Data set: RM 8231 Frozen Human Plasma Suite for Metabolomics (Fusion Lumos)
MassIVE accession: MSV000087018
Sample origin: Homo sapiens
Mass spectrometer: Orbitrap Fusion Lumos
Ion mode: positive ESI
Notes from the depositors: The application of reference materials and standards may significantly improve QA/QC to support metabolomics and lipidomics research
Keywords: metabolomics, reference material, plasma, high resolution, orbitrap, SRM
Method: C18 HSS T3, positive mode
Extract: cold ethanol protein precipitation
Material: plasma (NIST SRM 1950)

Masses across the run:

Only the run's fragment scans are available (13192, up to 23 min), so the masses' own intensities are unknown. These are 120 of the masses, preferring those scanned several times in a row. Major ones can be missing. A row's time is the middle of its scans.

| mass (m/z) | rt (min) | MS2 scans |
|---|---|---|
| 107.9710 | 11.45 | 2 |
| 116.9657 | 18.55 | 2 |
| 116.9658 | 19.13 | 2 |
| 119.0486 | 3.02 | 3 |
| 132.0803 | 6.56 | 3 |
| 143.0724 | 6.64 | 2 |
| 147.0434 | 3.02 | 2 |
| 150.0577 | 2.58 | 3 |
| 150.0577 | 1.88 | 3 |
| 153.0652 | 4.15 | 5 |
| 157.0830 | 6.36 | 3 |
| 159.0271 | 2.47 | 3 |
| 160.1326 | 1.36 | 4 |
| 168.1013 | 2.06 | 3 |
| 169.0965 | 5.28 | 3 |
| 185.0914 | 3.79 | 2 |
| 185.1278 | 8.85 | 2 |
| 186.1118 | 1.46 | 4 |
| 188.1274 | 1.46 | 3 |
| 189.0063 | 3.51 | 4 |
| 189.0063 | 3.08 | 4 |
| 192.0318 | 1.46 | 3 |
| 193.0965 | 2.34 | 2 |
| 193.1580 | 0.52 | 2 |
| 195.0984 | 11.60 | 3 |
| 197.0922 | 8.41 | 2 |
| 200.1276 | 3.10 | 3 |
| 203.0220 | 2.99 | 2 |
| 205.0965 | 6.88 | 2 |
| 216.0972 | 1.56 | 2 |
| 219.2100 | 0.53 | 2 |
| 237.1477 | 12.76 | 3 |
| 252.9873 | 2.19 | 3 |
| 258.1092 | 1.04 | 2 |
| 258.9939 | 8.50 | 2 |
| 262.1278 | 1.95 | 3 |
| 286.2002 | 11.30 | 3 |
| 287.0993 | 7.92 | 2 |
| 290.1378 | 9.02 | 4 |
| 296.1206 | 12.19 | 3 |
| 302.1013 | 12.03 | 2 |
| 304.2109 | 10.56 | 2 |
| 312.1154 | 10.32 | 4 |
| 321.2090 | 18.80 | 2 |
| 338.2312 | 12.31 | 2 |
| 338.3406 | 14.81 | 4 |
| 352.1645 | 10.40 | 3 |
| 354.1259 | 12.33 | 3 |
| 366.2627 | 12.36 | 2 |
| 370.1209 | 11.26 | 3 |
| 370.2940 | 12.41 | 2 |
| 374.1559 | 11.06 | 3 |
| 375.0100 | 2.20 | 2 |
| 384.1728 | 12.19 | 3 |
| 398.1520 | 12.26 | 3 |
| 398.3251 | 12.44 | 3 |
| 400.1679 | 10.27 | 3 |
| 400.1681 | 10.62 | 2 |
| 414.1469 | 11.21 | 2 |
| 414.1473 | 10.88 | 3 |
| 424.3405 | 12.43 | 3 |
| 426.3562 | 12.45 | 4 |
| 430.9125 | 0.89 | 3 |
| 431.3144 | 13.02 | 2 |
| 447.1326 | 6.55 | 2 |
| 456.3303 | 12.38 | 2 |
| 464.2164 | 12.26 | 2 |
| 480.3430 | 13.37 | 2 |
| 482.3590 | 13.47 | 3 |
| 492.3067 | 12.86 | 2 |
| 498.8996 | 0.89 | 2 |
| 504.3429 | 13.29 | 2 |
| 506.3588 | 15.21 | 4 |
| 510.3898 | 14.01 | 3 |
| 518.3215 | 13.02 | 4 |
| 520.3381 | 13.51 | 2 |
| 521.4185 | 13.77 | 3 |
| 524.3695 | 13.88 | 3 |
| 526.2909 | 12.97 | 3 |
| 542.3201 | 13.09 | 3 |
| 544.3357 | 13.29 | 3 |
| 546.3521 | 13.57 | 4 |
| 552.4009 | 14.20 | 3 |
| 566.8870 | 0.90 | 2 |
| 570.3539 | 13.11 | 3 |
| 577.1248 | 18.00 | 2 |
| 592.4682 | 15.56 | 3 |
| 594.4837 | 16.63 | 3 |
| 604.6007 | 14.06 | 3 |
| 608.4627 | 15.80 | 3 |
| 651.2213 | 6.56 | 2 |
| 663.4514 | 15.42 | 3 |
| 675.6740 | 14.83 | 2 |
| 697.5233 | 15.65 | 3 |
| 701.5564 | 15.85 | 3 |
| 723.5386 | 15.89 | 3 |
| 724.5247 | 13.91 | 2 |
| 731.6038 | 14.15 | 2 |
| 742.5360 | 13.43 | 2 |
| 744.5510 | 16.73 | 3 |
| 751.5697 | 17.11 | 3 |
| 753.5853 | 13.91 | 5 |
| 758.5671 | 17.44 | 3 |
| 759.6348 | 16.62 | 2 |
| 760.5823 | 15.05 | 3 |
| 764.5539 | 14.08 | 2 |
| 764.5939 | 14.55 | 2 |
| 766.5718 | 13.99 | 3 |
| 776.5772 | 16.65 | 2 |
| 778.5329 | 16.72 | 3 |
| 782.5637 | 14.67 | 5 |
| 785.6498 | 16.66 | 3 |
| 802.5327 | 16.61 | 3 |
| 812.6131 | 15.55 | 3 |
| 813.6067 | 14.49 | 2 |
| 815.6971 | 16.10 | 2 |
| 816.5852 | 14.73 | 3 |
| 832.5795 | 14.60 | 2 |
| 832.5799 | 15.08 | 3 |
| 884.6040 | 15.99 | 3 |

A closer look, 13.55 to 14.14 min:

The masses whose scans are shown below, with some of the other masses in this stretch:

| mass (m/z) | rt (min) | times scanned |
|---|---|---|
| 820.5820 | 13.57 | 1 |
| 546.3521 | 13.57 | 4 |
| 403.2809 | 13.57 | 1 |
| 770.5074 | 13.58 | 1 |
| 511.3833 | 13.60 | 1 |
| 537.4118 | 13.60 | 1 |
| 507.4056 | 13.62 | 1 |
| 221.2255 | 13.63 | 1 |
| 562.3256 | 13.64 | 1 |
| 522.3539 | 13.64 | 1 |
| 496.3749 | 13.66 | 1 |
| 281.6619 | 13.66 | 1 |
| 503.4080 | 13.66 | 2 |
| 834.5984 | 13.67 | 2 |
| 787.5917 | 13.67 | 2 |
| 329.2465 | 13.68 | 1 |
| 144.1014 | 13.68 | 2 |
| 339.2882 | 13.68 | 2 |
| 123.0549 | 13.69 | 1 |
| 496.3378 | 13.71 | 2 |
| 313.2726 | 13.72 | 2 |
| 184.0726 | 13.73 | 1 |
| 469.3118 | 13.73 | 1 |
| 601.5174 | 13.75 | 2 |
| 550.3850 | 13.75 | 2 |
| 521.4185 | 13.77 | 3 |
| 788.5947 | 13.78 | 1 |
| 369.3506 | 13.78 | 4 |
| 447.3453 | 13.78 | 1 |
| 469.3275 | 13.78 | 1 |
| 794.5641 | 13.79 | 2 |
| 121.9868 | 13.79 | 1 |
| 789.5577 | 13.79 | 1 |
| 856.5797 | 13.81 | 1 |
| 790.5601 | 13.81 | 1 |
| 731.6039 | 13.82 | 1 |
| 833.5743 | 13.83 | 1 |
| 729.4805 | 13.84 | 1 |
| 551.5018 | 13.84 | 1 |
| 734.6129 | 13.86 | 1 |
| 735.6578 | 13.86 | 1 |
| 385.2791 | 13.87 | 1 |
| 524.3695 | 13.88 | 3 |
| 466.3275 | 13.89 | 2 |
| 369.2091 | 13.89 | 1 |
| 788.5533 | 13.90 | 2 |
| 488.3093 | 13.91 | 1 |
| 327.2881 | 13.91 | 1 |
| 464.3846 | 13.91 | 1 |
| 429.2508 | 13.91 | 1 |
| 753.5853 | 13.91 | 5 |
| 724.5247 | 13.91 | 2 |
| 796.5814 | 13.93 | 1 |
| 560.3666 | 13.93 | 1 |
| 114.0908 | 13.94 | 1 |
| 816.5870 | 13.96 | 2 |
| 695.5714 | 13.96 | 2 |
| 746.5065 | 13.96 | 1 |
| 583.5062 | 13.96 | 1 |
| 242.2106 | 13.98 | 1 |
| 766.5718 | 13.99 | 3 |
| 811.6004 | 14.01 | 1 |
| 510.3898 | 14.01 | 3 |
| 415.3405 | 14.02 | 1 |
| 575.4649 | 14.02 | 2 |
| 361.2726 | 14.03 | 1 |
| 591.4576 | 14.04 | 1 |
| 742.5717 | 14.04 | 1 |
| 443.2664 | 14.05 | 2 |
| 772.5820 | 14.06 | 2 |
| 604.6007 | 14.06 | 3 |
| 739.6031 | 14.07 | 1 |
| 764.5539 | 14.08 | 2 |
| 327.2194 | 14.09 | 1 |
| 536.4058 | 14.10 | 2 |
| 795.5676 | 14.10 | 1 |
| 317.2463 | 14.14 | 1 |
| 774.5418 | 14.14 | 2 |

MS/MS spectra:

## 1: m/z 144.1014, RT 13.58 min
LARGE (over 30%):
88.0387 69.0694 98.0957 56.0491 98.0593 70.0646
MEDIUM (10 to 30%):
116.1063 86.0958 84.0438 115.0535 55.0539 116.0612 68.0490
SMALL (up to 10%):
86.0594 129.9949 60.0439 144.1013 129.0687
Ion formula C7H14NO2+; adduct and structure open.
Peak assignments:
- 55.0539 = C4H7+ (loss of C3H7NO2)
- 56.0491 = C3H6N+ (loss of C4H8O2)
- 60.0439 = C2H6NO+ (loss of C5H8O)
- 68.0490 = C4H6N+ (loss of C3H8O2)
- 69.0694 = C5H9+ (loss of C2H5NO2)
- 70.0646 = C4H8N+ (loss of C3H6O2)
- 84.0438 = C4H6NO+ (loss of C3H8O)
- 86.0594 = C4H8NO+ (loss of C3H6O)
- 86.0958 = C5H12N+ (loss of C2H2O2)
- 88.0387 = C3H6NO2+ (loss of C4H8)
- 98.0593 = C5H8NO+ (loss of C2H6O)
- 98.0957 = C6H12N+ (loss of CH2O2)
- 116.1063 = C6H14NO+ (loss of CO)
- 144.1013 = C7H14NO2+ (precursor)

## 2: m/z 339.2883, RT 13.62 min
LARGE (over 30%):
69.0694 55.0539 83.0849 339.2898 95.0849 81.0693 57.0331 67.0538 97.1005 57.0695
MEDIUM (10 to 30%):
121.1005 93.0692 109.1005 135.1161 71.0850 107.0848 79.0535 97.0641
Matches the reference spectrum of MG 18:1: C21H40O4, ion [M+H-H2O]+. Belongs to monoacylglycerol.
Peak assignments:
- 55.0539 = C4H7+
- 57.0331 = C3H5O+
- 57.0695 = C4H9+
- 67.0538 = C5H7+
- 69.0694 = C5H9+
- 71.0850 = C5H11+
- 79.0535 = C6H7+
- 81.0693 = C6H9+
- 83.0849 = C6H11+
- 93.0692 = C7H9+
- 95.0849 = C7H11+
- 97.0641 = C6H9O+
- 97.1005 = C7H13+
- 107.0848 = C8H11+
- 109.1005 = C8H13+
- 121.1005 = C9H13+
- 135.1161 = C10H15+
- 339.2898 = C21H39O3+ (precursor)

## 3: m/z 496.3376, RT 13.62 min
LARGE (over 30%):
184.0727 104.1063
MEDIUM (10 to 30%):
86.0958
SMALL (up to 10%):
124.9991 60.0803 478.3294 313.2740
[M+H]+ of LPC 16:0, C24H50NO7P (rule-based lipid annotation).
Peak assignments:
- 60.0803 = C3H10N+
- 86.0958 = C5H12N+
- 104.1063 = C5H14NO+
- 124.9991 = C2H6O4P+
- 184.0727 = C5H15NO4P+

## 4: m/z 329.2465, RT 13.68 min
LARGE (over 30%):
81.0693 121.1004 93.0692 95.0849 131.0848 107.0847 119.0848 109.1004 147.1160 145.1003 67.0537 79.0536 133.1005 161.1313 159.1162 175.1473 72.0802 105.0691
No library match. Formula: undetermined. Low-mass fragments fit 161.1313 C12H17+, 159.1162 C12H15+, 147.1160 C11H15+, 145.1003 C11H13+, 133.1005 C10H13+, 131.0848 C10H11+, 121.1004 C9H13+, 119.0848 C9H11+, 109.1004 C8H13+, 107.0847 C8H11+, 105.0691 C8H9+, 95.0849 C7H11+, 93.0692 C7H9+, 81.0693 C6H9+, 79.0536 C6H7+, 72.0802 C4H10N+, 67.0537 C5H7+.

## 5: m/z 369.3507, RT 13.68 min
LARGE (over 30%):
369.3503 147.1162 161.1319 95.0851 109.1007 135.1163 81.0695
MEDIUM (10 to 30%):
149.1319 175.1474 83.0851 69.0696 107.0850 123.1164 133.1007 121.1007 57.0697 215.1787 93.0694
Ion formula C27H45+; adduct and structure open. Class: Steroids and steroid derivatives.
Peak assignments:
- 57.0697 = C4H9+
- 69.0696 = C5H9+
- 81.0695 = C6H9+
- 83.0851 = C6H11+
- 93.0694 = C7H9+
- 95.0851 = C7H11+
- 107.0850 = C8H11+
- 109.1007 = C8H13+
- 121.1007 = C9H13+
- 123.1164 = C9H15+
- 133.1007 = C10H13+
- 135.1163 = C10H15+
- 147.1162 = C11H15+
- 149.1319 = C11H17+
- 161.1319 = C12H17+
- 175.1474 = C13H19+ (loss of C14H26)
- 215.1787 = C16H23+ (loss of C11H22)
- 369.3503 = C27H45+ (precursor)

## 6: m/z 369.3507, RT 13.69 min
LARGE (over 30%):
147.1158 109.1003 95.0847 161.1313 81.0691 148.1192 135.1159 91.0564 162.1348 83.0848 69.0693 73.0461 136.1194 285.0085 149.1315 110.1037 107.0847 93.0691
Ion formula C27H45+; adduct and structure open. Class: Steroids and steroid derivatives.
Peak assignments:
- 69.0693 = C5H9+
- 81.0691 = C6H9+
- 83.0848 = C6H11+
- 93.0691 = C7H9+
- 95.0847 = C7H11+
- 107.0847 = C8H11+
- 109.1003 = C8H13+
- 135.1159 = C10H15+
- 147.1158 = C11H15+
- 149.1315 = C11H17+
- 161.1313 = C12H17+

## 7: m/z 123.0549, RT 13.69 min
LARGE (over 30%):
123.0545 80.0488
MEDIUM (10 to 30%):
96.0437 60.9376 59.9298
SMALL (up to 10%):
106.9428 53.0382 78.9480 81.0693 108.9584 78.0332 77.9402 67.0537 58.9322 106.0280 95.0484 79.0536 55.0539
C6H6N2O, seen as [M+H]+; assigned to Nicotinamide, NC(=O)c1cccnc1. Class: Pyridines and derivatives.
Peak assignments:
- 53.0382 = C4H5+ (loss of C2H2N2O)
- 67.0537 = C5H7+ (loss of CN2O)
- 78.0332 = C5H4N+ (loss of CH3NO)
- 80.0488 = C5H6N+ (loss of HNCO)
- 96.0437 = C5H6NO+ (loss of HCN)
- 123.0545 = C6H7N2O+ (precursor)
Possible structures for C6H6N2O [M+H]+ (probability):
- Nicotinamide, NC(=O)c1cccnc1, p=0.97
- other, p=0.03

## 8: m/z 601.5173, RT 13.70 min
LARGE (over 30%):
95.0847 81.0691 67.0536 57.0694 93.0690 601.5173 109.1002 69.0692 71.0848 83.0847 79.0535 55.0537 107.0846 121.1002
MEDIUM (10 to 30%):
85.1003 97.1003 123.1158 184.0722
Ion formula C39H69O4+; adduct and structure open.
Peak assignments:
- 55.0537 = C4H7+
- 57.0694 = C4H9+
- 67.0536 = C5H7+
- 69.0692 = C5H9+
- 71.0848 = C5H11+
- 79.0535 = C6H7+
- 81.0691 = C6H9+
- 83.0847 = C6H11+
- 85.1003 = C6H13+
- 93.0690 = C7H9+
- 95.0847 = C7H11+
- 97.1003 = C7H13+
- 107.0846 = C8H11+
- 109.1002 = C8H13+
- 121.1002 = C9H13+
- 123.1158 = C9H15+
- 601.5173 = C39H69O4+ (precursor)

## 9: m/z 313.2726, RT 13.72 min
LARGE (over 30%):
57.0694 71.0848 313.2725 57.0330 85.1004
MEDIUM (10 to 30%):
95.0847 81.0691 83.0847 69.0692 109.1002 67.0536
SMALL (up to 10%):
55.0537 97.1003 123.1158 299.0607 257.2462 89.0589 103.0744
Ion formula C19H37O3+; adduct and structure open. Class: Glycerolipids.
Peak assignments:
- 55.0537 = C4H7+
- 57.0330 = C3H5O+
- 57.0694 = C4H9+
- 67.0536 = C5H7+
- 69.0692 = C5H9+
- 71.0848 = C5H11+
- 81.0691 = C6H9+
- 83.0847 = C6H11+
- 85.1004 = C6H13+
- 95.0847 = C7H11+
- 97.1003 = C7H13+
- 109.1002 = C8H13+
- 123.1158 = C9H15+ (loss of C10H22O3)
- 257.2462 = C16H33O2+ (loss of C3H4O)
- 313.2725 = C19H37O3+ (precursor)

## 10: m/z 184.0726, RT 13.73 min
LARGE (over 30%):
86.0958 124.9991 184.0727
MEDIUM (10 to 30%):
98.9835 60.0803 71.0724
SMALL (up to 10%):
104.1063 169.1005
Ion formula C5H15NO4P+; adduct and structure open.
Peak assignments:
- 60.0803 = C3H10N+ (loss of C2H5O4P)
- 86.0958 = C5H12N+ (loss of H3PO4)
- 98.9835 = H4O4P+ (loss of C5H11N)
- 104.1063 = C5H14NO+ (loss of HPO3)
- 124.9991 = C2H6O4P+ (loss of C3H9N)
- 184.0727 = C5H15NO4P+ (precursor)

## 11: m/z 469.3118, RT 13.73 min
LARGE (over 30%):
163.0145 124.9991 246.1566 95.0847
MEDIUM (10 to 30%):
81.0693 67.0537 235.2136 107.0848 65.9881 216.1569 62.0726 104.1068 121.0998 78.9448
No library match. Formula: undetermined. Low-mass fragments fit 107.0848 C8H11+, 104.1068 C5H14NO+, 95.0847 C7H11+, 81.0693 C6H9+, 67.0537 C5H7+.

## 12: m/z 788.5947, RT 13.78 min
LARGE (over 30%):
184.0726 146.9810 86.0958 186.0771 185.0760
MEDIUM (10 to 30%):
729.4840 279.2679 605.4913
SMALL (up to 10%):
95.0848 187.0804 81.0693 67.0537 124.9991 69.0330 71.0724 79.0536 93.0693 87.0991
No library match. Formula: undetermined. Low-mass fragments fit 95.0848 C7H11+, 93.0693 C7H9+, 86.0958 C5H12N+, 81.0693 C6H9+, 79.0536 C6H7+, 69.0330 C4H5O+, 67.0537 C5H7+.

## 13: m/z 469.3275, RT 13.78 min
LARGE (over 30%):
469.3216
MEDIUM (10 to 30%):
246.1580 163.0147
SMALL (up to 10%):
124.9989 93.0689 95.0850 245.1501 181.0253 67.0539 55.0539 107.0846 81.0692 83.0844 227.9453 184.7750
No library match. Candidate ion formulas, none certain: C28H46NaO4+ 0.18. Low-mass fragments fit 107.0846 C8H11+, 95.0850 C7H11+, 93.0689 C7H9+, 81.0692 C6H9+, 67.0539 C5H7+, 55.0539 C4H7+.

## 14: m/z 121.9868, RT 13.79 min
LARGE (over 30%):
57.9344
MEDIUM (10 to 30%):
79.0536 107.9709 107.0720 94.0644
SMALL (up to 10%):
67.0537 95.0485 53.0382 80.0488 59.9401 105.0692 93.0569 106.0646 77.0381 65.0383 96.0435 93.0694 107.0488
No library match. Formula: undetermined.

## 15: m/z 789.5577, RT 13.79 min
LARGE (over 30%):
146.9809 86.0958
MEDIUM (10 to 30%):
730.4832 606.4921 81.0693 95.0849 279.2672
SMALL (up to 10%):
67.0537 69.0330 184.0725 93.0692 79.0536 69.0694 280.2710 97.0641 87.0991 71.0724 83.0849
A weak lead: PC O-36:5, C44H80NO7P, [M+Na]+. The selected precursor is its M+1 isotope peak.

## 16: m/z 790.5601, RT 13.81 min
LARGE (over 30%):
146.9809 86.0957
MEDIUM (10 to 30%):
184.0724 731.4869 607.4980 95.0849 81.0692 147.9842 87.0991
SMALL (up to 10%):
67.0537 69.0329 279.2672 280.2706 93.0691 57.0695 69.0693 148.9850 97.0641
Best ion formula, uncertain: C44H80NNaO7P+. The selected precursor is its M+2 isotope peak.

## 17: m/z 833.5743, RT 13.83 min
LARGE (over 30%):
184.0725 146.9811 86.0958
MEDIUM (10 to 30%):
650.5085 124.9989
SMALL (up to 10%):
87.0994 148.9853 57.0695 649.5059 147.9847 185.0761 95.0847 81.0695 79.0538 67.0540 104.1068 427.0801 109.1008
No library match. Formula: undetermined. Low-mass fragments fit 95.0847 C7H11+, 86.0958 C5H12N+, 81.0695 C6H9+, 57.0695 C4H9+.

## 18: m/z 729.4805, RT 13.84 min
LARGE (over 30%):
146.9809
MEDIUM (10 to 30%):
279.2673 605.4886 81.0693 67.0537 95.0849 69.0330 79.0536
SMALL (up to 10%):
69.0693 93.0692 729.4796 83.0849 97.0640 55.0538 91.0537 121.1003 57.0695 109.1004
Best ion formula, uncertain: C41H71NaO7P+. This ion alone may not settle the call.
Peak assignments:
- 55.0538 = C4H7+
- 57.0695 = C4H9+
- 67.0537 = C5H7+
- 69.0330 = C4H5O+
- 69.0693 = C5H9+
- 79.0536 = C6H7+
- 81.0693 = C6H9+
- 83.0849 = C6H11+
- 91.0537 = C7H7+
- 93.0692 = C7H9+
- 95.0849 = C7H11+
- 97.0640 = C6H9O+
- 109.1004 = C8H13+
- 121.1003 = C9H13+
- 146.9809 = C2H5NaO4P+
- 279.2673 = C19H35O+
- 729.4796 = C41H71NaO7P+ (precursor)

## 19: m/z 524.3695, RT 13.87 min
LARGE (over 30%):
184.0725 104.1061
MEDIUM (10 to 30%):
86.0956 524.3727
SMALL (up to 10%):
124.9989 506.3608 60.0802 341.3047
lysophosphatidylcholine; LPC 18:0; C26H54NO7P; [M+H]+.
Peak assignments:
- 60.0802 = C3H10N+
- 86.0956 = C5H12N+
- 104.1061 = C5H14NO+
- 124.9989 = C2H6O4P+
- 184.0725 = C5H15NO4P+
- 524.3727 = C26H55NO7P+ (precursor)

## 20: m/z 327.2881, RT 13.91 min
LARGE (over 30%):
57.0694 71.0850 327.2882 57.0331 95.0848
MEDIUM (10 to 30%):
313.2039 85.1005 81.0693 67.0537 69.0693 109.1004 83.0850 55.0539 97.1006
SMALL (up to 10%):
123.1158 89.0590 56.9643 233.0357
A weak lead: MG 17:0, C20H40O4, [M+H-H2O]+.
Peak assignments:
- 55.0539 = C4H7+
- 57.0331 = C3H5O+
- 57.0694 = C4H9+
- 67.0537 = C5H7+
- 69.0693 = C5H9+
- 71.0850 = C5H11+
- 81.0693 = C6H9+
- 83.0850 = C6H11+
- 85.1005 = C6H13+
- 95.0848 = C7H11+
- 97.1006 = C7H13+
- 109.1004 = C8H13+
- 123.1158 = C9H15+
- 327.2882 = C20H39O3+ (precursor)

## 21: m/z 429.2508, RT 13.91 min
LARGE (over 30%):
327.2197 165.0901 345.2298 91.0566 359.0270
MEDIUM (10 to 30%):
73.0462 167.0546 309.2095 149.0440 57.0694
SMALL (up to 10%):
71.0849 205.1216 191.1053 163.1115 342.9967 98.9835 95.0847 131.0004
Reads as metal adduct ion.

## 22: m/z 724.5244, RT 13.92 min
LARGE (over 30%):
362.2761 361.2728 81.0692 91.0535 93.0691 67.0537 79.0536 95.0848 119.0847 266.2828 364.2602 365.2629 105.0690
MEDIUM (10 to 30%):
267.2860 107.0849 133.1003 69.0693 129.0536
Ion formula C41H75NO7P+; adduct and structure open.
Peak assignments:
- 67.0537 = C5H7+
- 69.0693 = C5H9+
- 79.0536 = C6H7+
- 81.0692 = C6H9+
- 91.0535 = C7H7+
- 93.0691 = C7H9+
- 95.0848 = C7H11+
- 105.0690 = C8H9+
- 107.0849 = C8H11+
- 119.0847 = C9H11+
- 129.0536 = C6H9O3+
- 133.1003 = C10H13+
- 266.2828 = C18H36N+
- 364.2602 = C25H34NO+

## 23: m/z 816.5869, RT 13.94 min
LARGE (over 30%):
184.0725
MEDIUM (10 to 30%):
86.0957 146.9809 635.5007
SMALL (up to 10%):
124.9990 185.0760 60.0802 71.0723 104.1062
Best ion formula, uncertain: C46H84NNaO7P+.
Peak assignments:
- 86.0957 = C5H12N+
- 146.9809 = C2H5NaO4P+

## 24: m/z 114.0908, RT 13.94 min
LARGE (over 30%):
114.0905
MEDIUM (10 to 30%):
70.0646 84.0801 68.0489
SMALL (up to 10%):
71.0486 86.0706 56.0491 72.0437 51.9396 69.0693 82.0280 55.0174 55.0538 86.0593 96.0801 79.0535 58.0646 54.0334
Ion C6H12NO+, likely [M+H]+ of C6H11NO; structure open.
Peak assignments:
- 54.0334 = C3H4N+ (loss of C3H8O)
- 55.0174 = C3H3O+ (loss of C3H9N)
- 55.0538 = C4H7+ (loss of C2H5NO)
- 56.0491 = C3H6N+ (loss of C3H6O)
- 58.0646 = C3H8N+ (loss of C3H4O)
- 68.0489 = C4H6N+ (loss of C2H6O)
- 69.0693 = C5H9+ (loss of CH3NO)
- 70.0646 = C4H8N+ (loss of C2H4O)
- 71.0486 = C4H7O+ (loss of C2H5N)
- 72.0437 = C3H6NO+ (loss of C3H6)
- 79.0535 = C6H7+ (loss of H2O + NH3)
- 84.0801 = C5H10N+ (loss of CH2O)
- 86.0593 = C4H8NO+ (loss of C2H4)
- 96.0801 = C6H10N+ (loss of H2O)
- 114.0905 = C6H12NO+ (precursor)
Possible structures for C6H11NO [M+H]+ (probability):
- Caprolactam, OC1=NCCCCC1, p=0.33
- 2-imino-4-methylpentanal, CC(C)CC(=N)C=O, p=0.05
- 2-iminohexanal, CCCCC(=N)C=O, p=0.05
- other, p=0.57

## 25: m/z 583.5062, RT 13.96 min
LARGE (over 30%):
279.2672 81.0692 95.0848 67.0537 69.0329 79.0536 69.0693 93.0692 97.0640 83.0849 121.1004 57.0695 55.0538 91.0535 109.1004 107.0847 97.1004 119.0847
Best ion formula, uncertain: C39H67O3+.
Peak assignments:
- 55.0538 = C4H7+
- 57.0695 = C4H9+
- 67.0537 = C5H7+
- 69.0329 = C4H5O+
- 69.0693 = C5H9+
- 79.0536 = C6H7+
- 81.0692 = C6H9+
- 83.0849 = C6H11+
- 91.0535 = C7H7+
- 93.0692 = C7H9+
- 95.0848 = C7H11+
- 97.0640 = C6H9O+
- 97.1004 = C7H13+
- 107.0847 = C8H11+
- 109.1004 = C8H13+
- 119.0847 = C9H11+
- 121.1004 = C9H13+
- 279.2672 = C19H35O+

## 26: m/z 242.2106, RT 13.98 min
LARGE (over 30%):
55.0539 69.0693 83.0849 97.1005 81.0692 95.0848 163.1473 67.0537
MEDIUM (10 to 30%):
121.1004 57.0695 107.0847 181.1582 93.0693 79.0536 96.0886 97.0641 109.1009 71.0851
Best ion formula, uncertain: C14H28NO2+.
Peak assignments:
- 55.0539 = C4H7+ (loss of C10H21NO2)
- 57.0695 = C4H9+ (loss of C10H19NO2)
- 67.0537 = C5H7+ (loss of C9H21NO2)
- 69.0693 = C5H9+ (loss of C9H19NO2)
- 71.0851 = C5H11+ (loss of C9H17NO2)
- 79.0536 = C6H7+
- 81.0692 = C6H9+ (loss of C8H19NO2)
- 83.0849 = C6H11+ (loss of C8H17NO2)
- 93.0693 = C7H9+
- 95.0848 = C7H11+ (loss of C7H17NO2)
- 97.0641 = C6H9O+ (loss of C8H19NO)
- 97.1005 = C7H13+ (loss of C7H15NO2)
- 107.0847 = C8H11+
- 109.1009 = C8H13+ (loss of C6H15NO2)
- 121.1004 = C9H13+
- 163.1473 = C12H19+
- 181.1582 = C12H21O+ (loss of C2H7NO)

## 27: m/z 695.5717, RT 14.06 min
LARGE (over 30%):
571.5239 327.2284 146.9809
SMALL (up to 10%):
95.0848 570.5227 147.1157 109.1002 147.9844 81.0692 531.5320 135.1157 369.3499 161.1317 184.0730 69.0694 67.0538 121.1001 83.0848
Best ion formula, uncertain: C47H76NaO2+.

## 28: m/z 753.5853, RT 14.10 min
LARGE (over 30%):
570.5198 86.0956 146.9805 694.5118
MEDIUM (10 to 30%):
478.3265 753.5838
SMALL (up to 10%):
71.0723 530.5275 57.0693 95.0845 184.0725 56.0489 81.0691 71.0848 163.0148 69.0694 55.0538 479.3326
Probably SM 36:1;O2, C41H83N2O6P, as [M+Na]+.
Peak assignments:
- 55.0538 = C4H7+
- 56.0489 = C3H6N+
- 57.0693 = C4H9+
- 69.0694 = C5H9+
- 71.0848 = C5H11+
- 81.0691 = C6H9+
- 86.0956 = C5H12N+
- 95.0845 = C7H11+
- 146.9805 = C2H5NaO4P+
- 478.3265 = C24H49NO6P+
- 530.5275 = C36H68NO+
- 694.5118 = C38H74NNaO6P+ (loss of C3H9N)
- 753.5838 = C41H83N2NaO6P+ (precursor)

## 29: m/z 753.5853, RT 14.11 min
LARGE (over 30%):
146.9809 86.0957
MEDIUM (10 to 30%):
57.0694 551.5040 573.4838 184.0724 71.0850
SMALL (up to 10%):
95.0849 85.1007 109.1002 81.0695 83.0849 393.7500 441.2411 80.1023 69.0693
Best ion formula, uncertain: C41H83N2NaO6P+. This scan alone may not settle the call.
Peak assignments:
- 57.0694 = C4H9+
- 69.0693 = C5H9+
- 71.0850 = C5H11+
- 81.0695 = C6H9+
- 83.0849 = C6H11+
- 85.1007 = C6H13+
- 86.0957 = C5H12N+
- 95.0849 = C7H11+
- 109.1002 = C8H13+
- 146.9809 = C2H5NaO4P+

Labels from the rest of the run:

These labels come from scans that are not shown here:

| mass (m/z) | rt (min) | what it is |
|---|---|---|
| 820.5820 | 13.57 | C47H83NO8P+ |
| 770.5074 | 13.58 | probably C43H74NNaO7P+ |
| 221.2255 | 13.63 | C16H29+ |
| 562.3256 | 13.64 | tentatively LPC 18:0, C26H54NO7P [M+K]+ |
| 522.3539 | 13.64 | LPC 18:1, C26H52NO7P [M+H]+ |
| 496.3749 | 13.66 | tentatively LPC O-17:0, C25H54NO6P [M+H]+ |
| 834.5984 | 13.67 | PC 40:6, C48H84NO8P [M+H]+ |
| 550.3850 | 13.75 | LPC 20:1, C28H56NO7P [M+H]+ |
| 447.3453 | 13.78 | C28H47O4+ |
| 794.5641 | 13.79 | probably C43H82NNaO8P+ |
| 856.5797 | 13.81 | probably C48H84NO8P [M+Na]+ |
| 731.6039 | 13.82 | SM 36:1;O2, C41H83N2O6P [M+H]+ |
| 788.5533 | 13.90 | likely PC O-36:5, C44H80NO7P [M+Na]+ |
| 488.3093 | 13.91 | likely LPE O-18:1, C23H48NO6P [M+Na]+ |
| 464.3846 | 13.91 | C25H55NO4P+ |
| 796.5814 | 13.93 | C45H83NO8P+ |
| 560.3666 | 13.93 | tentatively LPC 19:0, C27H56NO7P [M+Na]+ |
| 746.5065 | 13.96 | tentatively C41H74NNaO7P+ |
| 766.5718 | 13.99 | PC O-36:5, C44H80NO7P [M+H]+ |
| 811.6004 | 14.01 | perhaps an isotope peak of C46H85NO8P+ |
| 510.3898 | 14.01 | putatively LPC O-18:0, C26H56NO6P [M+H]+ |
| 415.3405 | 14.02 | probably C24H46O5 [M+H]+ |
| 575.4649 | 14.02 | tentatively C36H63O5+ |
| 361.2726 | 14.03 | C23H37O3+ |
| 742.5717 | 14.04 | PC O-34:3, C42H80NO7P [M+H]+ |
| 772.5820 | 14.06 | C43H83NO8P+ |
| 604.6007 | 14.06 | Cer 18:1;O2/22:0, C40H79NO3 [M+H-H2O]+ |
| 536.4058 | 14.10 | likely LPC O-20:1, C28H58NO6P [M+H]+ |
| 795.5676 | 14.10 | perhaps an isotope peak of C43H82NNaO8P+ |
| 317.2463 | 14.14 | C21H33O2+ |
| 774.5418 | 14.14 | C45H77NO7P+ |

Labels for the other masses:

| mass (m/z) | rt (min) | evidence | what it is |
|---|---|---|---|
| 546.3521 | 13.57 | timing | probably [M+Na]+ of the molecule that gives 562.3256 (tentatively LPC 18:0) |
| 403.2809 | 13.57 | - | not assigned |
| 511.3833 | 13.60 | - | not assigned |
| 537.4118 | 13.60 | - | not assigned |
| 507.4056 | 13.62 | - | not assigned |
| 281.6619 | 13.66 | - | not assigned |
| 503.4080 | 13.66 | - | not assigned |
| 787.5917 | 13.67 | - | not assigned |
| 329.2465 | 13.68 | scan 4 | not assigned |
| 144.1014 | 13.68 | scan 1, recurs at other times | C7H14NO2+ (perhaps background, or a peak's tail) |
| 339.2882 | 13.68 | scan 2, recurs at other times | putatively MG 18:1, C21H40O4 [M+H-H2O]+ (perhaps background, or a peak's tail) |
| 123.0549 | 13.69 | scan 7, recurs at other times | Nicotinamide, C6H6N2O [M+H]+ (perhaps background, or a peak's tail) |
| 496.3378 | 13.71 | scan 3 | LPC 16:0, C24H50NO7P [M+H]+ |
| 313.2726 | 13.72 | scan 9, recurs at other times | C19H37O3+ (perhaps background, or a peak's tail) |
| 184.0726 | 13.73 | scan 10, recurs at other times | C5H15NO4P+ (perhaps background, or a peak's tail) |
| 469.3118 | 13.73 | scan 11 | not assigned |
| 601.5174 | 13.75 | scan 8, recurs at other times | C39H69O4+ (perhaps background, or a peak's tail) |
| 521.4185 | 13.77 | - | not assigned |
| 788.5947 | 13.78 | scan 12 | not assigned |
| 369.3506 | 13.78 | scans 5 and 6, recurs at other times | C27H45+ (perhaps background, or a peak's tail) |
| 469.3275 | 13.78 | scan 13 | not assigned |
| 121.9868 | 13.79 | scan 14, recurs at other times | not assigned (perhaps background, or a peak's tail) |
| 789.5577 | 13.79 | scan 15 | perhaps an isotope peak of C44H80NNaO7P+ |
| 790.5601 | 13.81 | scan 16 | perhaps an isotope peak of C44H80NNaO7P+ |
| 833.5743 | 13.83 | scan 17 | not assigned |
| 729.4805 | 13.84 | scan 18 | tentatively C41H71NaO7P+ |
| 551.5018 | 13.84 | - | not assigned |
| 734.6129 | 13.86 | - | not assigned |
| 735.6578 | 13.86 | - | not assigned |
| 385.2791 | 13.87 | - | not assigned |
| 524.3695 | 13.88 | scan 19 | LPC 18:0, C26H54NO7P [M+H]+ |
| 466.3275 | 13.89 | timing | probably [M+H]+ of the molecule that gives 488.3093 (likely LPE O-18:1) |
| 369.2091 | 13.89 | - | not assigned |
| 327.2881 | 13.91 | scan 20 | tentatively MG 17:0, C20H40O4 [M+H-H2O]+ |
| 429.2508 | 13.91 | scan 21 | probably a metal adduct ion |
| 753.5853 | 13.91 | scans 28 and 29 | likely SM 36:1;O2, C41H83N2O6P [M+Na]+ |
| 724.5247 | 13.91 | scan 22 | C41H75NO7P+ |
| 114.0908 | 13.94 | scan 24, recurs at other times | probably C6H11NO [M+H]+ (perhaps background, or a peak's tail) |
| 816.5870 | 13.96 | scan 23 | tentatively C46H84NNaO7P+ |
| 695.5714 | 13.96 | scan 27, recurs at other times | tentatively C47H76NaO2+ (perhaps background, or a peak's tail) |
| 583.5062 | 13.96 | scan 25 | tentatively C39H67O3+ |
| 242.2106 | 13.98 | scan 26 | tentatively C14H28NO2+ |
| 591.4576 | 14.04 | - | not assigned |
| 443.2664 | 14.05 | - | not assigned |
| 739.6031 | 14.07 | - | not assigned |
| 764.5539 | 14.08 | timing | probably [M+Na]+ of the molecule that gives 742.5717 (PC O-34:3) |
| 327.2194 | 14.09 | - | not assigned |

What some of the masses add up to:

- At 13.64 min, 2 masses probably come from one molecule, tentatively LPC 18:0 (C26H54NO7P): 562.3256 [M+K]+ and 546.3521 [M+Na]+.
- At 13.91 min, 2 masses probably come from one molecule, likely LPE O-18:1 (C23H48NO6P): 488.3093 [M+Na]+ and 466.3275 [M+H]+.
- At 14.04 min, 2 masses probably come from one molecule, PC O-34:3 (C42H80NO7P): 742.5717 [M+H]+ and 764.5539 [M+Na]+.